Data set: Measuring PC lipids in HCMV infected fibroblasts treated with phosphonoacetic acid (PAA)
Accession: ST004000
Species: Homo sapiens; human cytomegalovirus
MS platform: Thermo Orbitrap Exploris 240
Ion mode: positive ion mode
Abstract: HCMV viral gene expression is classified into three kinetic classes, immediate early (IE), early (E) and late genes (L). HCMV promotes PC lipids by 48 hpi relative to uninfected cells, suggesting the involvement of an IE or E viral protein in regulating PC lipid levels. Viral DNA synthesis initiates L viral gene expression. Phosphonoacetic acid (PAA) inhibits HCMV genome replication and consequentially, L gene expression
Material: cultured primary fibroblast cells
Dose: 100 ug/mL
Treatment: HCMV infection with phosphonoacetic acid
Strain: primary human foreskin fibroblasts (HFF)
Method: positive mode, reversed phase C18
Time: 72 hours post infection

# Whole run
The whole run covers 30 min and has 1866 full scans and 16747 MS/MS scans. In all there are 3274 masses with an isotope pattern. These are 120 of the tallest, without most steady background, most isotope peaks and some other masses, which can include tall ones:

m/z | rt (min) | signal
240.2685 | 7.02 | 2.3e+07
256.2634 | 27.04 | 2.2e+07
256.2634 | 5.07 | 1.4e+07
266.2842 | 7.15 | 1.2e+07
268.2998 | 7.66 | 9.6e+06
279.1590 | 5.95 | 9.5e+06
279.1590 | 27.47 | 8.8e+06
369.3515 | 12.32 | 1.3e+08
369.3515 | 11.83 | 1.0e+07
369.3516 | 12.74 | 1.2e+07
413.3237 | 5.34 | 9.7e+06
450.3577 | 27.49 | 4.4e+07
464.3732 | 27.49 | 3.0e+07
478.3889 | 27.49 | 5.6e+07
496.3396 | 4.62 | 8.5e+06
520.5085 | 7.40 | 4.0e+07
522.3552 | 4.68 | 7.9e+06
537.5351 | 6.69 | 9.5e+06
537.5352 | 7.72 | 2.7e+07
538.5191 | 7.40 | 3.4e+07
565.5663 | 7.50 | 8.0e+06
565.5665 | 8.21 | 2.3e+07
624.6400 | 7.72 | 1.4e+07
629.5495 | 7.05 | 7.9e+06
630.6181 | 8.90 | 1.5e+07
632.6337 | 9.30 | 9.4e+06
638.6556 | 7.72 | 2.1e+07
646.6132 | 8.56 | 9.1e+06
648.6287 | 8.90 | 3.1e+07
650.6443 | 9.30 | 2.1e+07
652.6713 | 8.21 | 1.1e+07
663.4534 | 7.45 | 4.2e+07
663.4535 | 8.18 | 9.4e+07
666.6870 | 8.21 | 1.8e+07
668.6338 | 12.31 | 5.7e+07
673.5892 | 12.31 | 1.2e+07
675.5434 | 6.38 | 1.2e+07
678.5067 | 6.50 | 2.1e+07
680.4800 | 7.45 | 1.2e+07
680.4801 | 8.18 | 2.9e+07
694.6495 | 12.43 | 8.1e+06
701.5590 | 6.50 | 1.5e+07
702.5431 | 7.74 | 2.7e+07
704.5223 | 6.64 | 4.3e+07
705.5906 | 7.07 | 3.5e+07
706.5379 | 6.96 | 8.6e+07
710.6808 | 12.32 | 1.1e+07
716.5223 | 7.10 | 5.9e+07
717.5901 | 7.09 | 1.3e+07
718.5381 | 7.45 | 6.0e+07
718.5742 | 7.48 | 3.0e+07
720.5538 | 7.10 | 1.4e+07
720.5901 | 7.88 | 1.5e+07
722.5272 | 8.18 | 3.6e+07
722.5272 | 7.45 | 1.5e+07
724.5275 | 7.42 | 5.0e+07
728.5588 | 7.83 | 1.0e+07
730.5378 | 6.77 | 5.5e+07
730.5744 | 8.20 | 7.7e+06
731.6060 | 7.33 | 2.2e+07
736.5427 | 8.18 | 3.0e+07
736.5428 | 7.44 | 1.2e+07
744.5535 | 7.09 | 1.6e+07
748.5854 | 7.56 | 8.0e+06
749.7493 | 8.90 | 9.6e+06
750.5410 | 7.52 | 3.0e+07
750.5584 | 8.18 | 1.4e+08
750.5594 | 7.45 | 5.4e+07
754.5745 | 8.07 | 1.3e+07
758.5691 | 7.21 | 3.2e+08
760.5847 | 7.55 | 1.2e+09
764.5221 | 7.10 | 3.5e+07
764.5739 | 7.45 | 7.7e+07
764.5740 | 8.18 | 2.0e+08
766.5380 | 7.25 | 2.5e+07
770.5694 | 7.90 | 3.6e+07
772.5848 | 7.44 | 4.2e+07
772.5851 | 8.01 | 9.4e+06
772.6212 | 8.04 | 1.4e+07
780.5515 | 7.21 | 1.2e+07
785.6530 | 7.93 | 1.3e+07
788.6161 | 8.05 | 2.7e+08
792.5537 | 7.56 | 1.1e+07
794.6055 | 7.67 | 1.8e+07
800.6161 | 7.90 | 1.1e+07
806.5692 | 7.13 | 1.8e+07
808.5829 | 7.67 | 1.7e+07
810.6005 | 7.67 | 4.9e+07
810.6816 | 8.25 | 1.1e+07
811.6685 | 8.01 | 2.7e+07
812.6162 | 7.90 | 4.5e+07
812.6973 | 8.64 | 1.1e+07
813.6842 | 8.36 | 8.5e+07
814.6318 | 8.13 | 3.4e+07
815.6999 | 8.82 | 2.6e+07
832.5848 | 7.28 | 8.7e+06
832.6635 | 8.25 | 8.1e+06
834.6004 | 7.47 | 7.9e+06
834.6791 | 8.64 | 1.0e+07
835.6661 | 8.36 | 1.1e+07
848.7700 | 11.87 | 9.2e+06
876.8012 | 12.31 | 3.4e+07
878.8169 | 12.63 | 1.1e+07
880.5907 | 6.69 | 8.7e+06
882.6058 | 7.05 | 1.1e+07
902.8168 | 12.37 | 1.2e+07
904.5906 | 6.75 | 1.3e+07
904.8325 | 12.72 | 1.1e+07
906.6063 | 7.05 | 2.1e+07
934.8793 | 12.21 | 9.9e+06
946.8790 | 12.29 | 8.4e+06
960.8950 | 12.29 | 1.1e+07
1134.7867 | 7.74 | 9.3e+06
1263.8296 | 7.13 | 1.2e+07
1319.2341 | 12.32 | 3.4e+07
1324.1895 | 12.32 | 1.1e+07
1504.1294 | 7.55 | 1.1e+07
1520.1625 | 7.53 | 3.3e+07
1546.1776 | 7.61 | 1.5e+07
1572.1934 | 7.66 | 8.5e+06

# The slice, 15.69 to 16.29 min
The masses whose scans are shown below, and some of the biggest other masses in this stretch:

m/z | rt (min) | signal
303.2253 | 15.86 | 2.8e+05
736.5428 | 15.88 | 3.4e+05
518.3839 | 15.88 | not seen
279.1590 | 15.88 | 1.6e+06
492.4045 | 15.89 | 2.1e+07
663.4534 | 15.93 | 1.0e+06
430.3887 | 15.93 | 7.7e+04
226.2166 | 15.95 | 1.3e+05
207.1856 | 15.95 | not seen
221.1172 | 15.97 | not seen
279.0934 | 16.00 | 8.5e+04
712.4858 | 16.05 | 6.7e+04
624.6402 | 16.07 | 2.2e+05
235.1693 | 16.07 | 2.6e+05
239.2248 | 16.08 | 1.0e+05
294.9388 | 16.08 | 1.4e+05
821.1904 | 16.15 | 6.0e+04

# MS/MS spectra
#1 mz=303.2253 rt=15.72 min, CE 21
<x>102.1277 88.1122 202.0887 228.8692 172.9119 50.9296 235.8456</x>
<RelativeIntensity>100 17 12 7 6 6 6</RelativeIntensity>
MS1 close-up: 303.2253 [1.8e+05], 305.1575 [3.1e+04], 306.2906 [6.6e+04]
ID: No annotation.

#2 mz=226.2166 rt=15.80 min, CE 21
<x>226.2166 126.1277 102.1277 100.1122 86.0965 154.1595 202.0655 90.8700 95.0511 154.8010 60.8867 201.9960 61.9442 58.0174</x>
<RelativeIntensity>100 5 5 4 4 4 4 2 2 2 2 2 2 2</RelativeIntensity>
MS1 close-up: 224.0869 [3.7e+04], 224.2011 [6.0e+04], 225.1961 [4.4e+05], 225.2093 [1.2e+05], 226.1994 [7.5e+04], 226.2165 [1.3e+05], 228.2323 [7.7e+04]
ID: Tentative composition C14H28NO+. This scan alone may not settle the call.
Annotated peaks:
226.2166: C14H28NO+ (precursor)
154.1595: C10H20N+ (loss of C4H8O)
126.1277: C8H16N+ (loss of C6H12O)
102.1277: C6H16N+ (loss of C8H12O)
100.1122: C6H14N+ (loss of C8H14O)
86.0965: C5H12N+ (loss of C9H16O)

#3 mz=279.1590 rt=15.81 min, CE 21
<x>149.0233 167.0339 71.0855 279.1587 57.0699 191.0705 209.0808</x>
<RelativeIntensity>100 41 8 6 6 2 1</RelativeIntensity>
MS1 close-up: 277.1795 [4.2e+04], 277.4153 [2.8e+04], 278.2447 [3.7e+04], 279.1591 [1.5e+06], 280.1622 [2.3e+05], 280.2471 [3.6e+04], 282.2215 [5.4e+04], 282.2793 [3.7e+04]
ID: [M+H]+ of C16H22O4; best candidate, uncertain: MEHP, CCCCC(CC)COC(=O)c1ccccc1C(=O)O. Likely class: Benzene and substituted derivatives.
Annotated peaks:
279.1587: C16H23O4+ (precursor)
167.0339: C8H7O4+ (loss of C8H16)
149.0233: C8H5O3+ (loss of C8H18O)
71.0855: C5H11+
57.0699: C4H9+
Ranked candidates for C16H22O4 [M+H]+:
MEHP, CCCCC(CC)COC(=O)c1ccccc1C(=O)O: 67%
Octyl hydrogen phthalate, CCCCCCCCOC(=O)c1ccccc1C(=O)O: 4%
none of these: 29%

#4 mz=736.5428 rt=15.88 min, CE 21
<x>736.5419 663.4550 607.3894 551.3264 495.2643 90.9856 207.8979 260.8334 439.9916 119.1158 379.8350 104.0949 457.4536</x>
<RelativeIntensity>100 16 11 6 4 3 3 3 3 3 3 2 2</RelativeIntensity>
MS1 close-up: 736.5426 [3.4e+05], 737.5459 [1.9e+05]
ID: Tentative composition C51H71NNaO+. This scan alone may not settle the call.
Annotated peaks:
736.5419: C51H71NNaO+ (precursor)
663.4550: C47H60NaO+ (loss of C4H11N)
607.3894: C43H52NaO+ (loss of C8H19N)
495.2643: C35H36NaO+

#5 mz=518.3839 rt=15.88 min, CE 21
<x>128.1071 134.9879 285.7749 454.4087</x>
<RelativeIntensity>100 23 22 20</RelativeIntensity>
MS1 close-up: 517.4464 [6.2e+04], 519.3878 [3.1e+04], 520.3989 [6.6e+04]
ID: Tentative composition C31H52NO5+.
Annotated peaks:
128.1071: C7H14NO+

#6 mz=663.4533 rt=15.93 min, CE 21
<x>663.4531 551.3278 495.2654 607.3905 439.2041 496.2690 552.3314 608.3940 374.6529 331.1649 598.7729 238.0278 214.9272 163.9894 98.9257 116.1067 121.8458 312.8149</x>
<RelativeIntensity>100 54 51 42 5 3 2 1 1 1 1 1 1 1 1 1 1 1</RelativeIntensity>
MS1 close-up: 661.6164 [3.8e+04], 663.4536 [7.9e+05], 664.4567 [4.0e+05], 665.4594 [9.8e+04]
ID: Likely Tris(2,4-di-tert-butylphenyl)phosphate, CC(C)(C)c1ccc(OP(=O)(Oc2ccc(C(C)(C)C)cc2C(C)(C)C)Oc2ccc(C(C)(C)C)cc2C(C)(C)C)c(C(C)(C)C)c1 (C42H63O4P, [M+H]+). Likely class: Organic phosphoric acids and derivatives.
Annotated peaks:
663.4531: C42H64O4P+ (precursor)
607.3905: C38H56O4P+ (loss of C4H8)
551.3278: C34H48O4P+ (loss of C8H16)
495.2654: C30H40O4P+ (loss of C12H24)
439.2041: C26H32O4P+
Ranked candidates for C42H63O4P [M+H]+:
Tris(2,4-di-tert-butylphenyl)phosphate, CC(C)(C)c1ccc(OP(=O)(Oc2ccc(C(C)(C)C)cc2C(C)(C)C)Oc2ccc(C(C)(C)C)cc2C(C)(C)C)c(C(C)(C)C)c1: 81%
none of these: 19%

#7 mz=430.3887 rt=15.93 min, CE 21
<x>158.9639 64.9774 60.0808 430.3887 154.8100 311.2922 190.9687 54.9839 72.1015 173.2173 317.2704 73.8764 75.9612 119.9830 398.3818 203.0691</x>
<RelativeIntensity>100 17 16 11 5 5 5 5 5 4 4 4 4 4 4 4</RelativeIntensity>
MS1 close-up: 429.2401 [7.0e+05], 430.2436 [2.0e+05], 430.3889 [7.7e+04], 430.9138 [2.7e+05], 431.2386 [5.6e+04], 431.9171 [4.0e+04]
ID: Tentative composition C26H48N5+. Another ion of the same compound would help confirm this. Some main peaks are unassigned, so the spectrum may be mixed. The spectrum may be mixed.

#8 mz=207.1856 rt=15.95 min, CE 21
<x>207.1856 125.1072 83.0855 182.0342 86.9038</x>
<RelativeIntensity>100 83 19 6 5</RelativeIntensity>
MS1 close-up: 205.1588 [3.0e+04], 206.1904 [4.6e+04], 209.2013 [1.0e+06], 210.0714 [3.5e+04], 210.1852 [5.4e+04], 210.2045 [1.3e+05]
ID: [M+H]+ of C13H22N2; best candidate, uncertain: N,N'-Dicyclohexylcarbodiimide, C(=NC1CCCCC1)=NC1CCCCC1. Likely class: Organonitrogen compounds.
Annotated peaks:
207.1856: C13H23N2+ (precursor)
125.1072: C7H13N2+ (loss of C6H10)
83.0855: C6H11+ (loss of C7H12N2)
Ranked candidates for C13H22N2 [M+H]+:
N,N'-Dicyclohexylcarbodiimide, C(=NC1CCCCC1)=NC1CCCCC1: 60%
none of these: 40%

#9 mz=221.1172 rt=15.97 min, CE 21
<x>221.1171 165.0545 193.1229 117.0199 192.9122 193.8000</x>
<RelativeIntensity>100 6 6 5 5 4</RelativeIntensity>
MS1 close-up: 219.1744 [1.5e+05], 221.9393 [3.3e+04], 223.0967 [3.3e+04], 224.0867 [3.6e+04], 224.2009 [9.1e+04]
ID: Likely formula C13H16O3 ([M+H]+, ion C13H17O3+).

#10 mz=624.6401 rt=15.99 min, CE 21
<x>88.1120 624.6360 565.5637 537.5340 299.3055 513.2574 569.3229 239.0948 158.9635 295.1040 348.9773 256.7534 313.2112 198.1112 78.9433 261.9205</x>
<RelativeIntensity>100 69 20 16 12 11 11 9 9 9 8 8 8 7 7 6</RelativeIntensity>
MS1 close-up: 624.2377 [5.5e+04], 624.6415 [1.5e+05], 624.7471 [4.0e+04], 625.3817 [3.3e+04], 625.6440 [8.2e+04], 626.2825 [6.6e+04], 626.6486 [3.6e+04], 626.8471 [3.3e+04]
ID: Tentative formulas, best first: C39H82N3O2+ 0.08.

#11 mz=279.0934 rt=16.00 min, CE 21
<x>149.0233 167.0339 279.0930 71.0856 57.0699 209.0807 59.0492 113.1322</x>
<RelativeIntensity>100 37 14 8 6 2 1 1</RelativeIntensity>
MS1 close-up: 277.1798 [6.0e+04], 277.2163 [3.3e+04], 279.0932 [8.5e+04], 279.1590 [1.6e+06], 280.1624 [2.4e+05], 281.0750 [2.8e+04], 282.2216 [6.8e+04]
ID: Tentative composition C18H16OP+. This spectrum alone may not be enough to confirm it. Some main peaks are unassigned, so the spectrum may be mixed. The spectrum may be mixed.

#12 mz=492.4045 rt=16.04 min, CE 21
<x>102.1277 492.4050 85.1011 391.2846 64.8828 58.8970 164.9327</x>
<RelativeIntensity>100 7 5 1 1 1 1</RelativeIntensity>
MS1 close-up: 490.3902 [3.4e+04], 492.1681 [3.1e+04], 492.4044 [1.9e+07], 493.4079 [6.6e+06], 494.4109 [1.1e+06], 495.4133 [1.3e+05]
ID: [M+H]+ of C30H53NO4; best candidate, uncertain: CCCCCCNC(=O)CCC(C)C1CCC2C3C(O)CC4CC(O)CCC4(C)C3CC(O)C12C.
Annotated peaks:
492.4050: C30H54NO4+ (precursor)
102.1277: C6H16N+
85.1011: C6H13+
Ranked candidates for C30H53NO4 [M+H]+:
CCCCCCNC(=O)CCC(C)C1CCC2C3C(O)CC4CC(O)CCC4(C)C3CC(O)C12C: 51%
CCCCCCNC(=O)CCC(C)C1CCC2C3C(O)C(O)C4CC(O)CCC4(C)C3CCC12C (in silico): 4%
none of these: 45%

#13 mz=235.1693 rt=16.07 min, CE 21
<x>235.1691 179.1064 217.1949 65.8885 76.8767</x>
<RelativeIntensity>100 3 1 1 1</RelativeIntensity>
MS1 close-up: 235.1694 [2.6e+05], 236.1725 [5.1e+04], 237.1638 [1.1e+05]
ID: Tentative composition C15H23O2+.

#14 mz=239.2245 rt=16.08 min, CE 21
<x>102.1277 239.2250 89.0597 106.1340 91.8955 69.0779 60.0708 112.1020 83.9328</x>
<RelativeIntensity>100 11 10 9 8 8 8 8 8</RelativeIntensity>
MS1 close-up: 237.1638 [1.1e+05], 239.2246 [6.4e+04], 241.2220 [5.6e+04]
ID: Unknown.

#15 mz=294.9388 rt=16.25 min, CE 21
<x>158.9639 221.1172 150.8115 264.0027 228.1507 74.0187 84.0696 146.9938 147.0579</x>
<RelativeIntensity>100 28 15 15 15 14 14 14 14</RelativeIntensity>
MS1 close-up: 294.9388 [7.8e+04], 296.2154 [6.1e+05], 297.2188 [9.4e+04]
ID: Reads as salt cluster ion. This scan alone may not settle the call.

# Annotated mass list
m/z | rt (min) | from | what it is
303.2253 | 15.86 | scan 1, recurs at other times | unassigned (perhaps background, or a peak's tail)
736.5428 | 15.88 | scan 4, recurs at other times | tentatively C51H71NNaO+ (perhaps background, or a peak's tail)
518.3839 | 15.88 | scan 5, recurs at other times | tentatively C31H52NO5+ (not in the survey scan, so doubtful) (perhaps background, or a peak's tail)
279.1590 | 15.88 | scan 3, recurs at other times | tentatively MEHP, C16H22O4 [M+H]+, usually a lab contaminant (perhaps background, or a peak's tail)
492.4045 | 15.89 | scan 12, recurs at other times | tentatively CCCCCCNC(=O)CCC(C)C1CCC2C3C(O)CC4CC(O)CCC4(C)C3CC(O)C12C, C30H53NO4 [M+H]+ (perhaps background, or a peak's tail)
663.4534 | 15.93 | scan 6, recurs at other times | likely Tris(2,4-di-tert-butylphenyl)phosphate, C42H63O4P [M+H]+, usually a lab contaminant (perhaps background, or a peak's tail)
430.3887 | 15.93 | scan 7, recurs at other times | tentatively C26H48N5+ (the spectrum may be mixed) (perhaps background, or a peak's tail)
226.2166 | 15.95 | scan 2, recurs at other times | tentatively C14H28NO+ (perhaps background, or a peak's tail)
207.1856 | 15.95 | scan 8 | tentatively N,N'-Dicyclohexylcarbodiimide, C13H22N2 [M+H]+ (not in the survey scan, so doubtful)
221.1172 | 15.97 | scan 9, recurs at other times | probably C13H16O3 [M+H]+ (not in the survey scan, so doubtful) (perhaps background, or a peak's tail)
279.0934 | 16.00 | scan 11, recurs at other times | tentatively C18H16OP+ (the spectrum may be mixed) (perhaps background, or a peak's tail)
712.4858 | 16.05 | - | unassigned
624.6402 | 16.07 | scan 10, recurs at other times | unassigned (perhaps background, or a peak's tail)
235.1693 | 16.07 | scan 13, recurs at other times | tentatively C15H23O2+ (perhaps background, or a peak's tail)
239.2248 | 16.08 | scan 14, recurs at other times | unassigned (perhaps background, or a peak's tail)
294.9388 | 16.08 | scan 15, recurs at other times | probably a salt cluster ion (perhaps background, or a peak's tail)
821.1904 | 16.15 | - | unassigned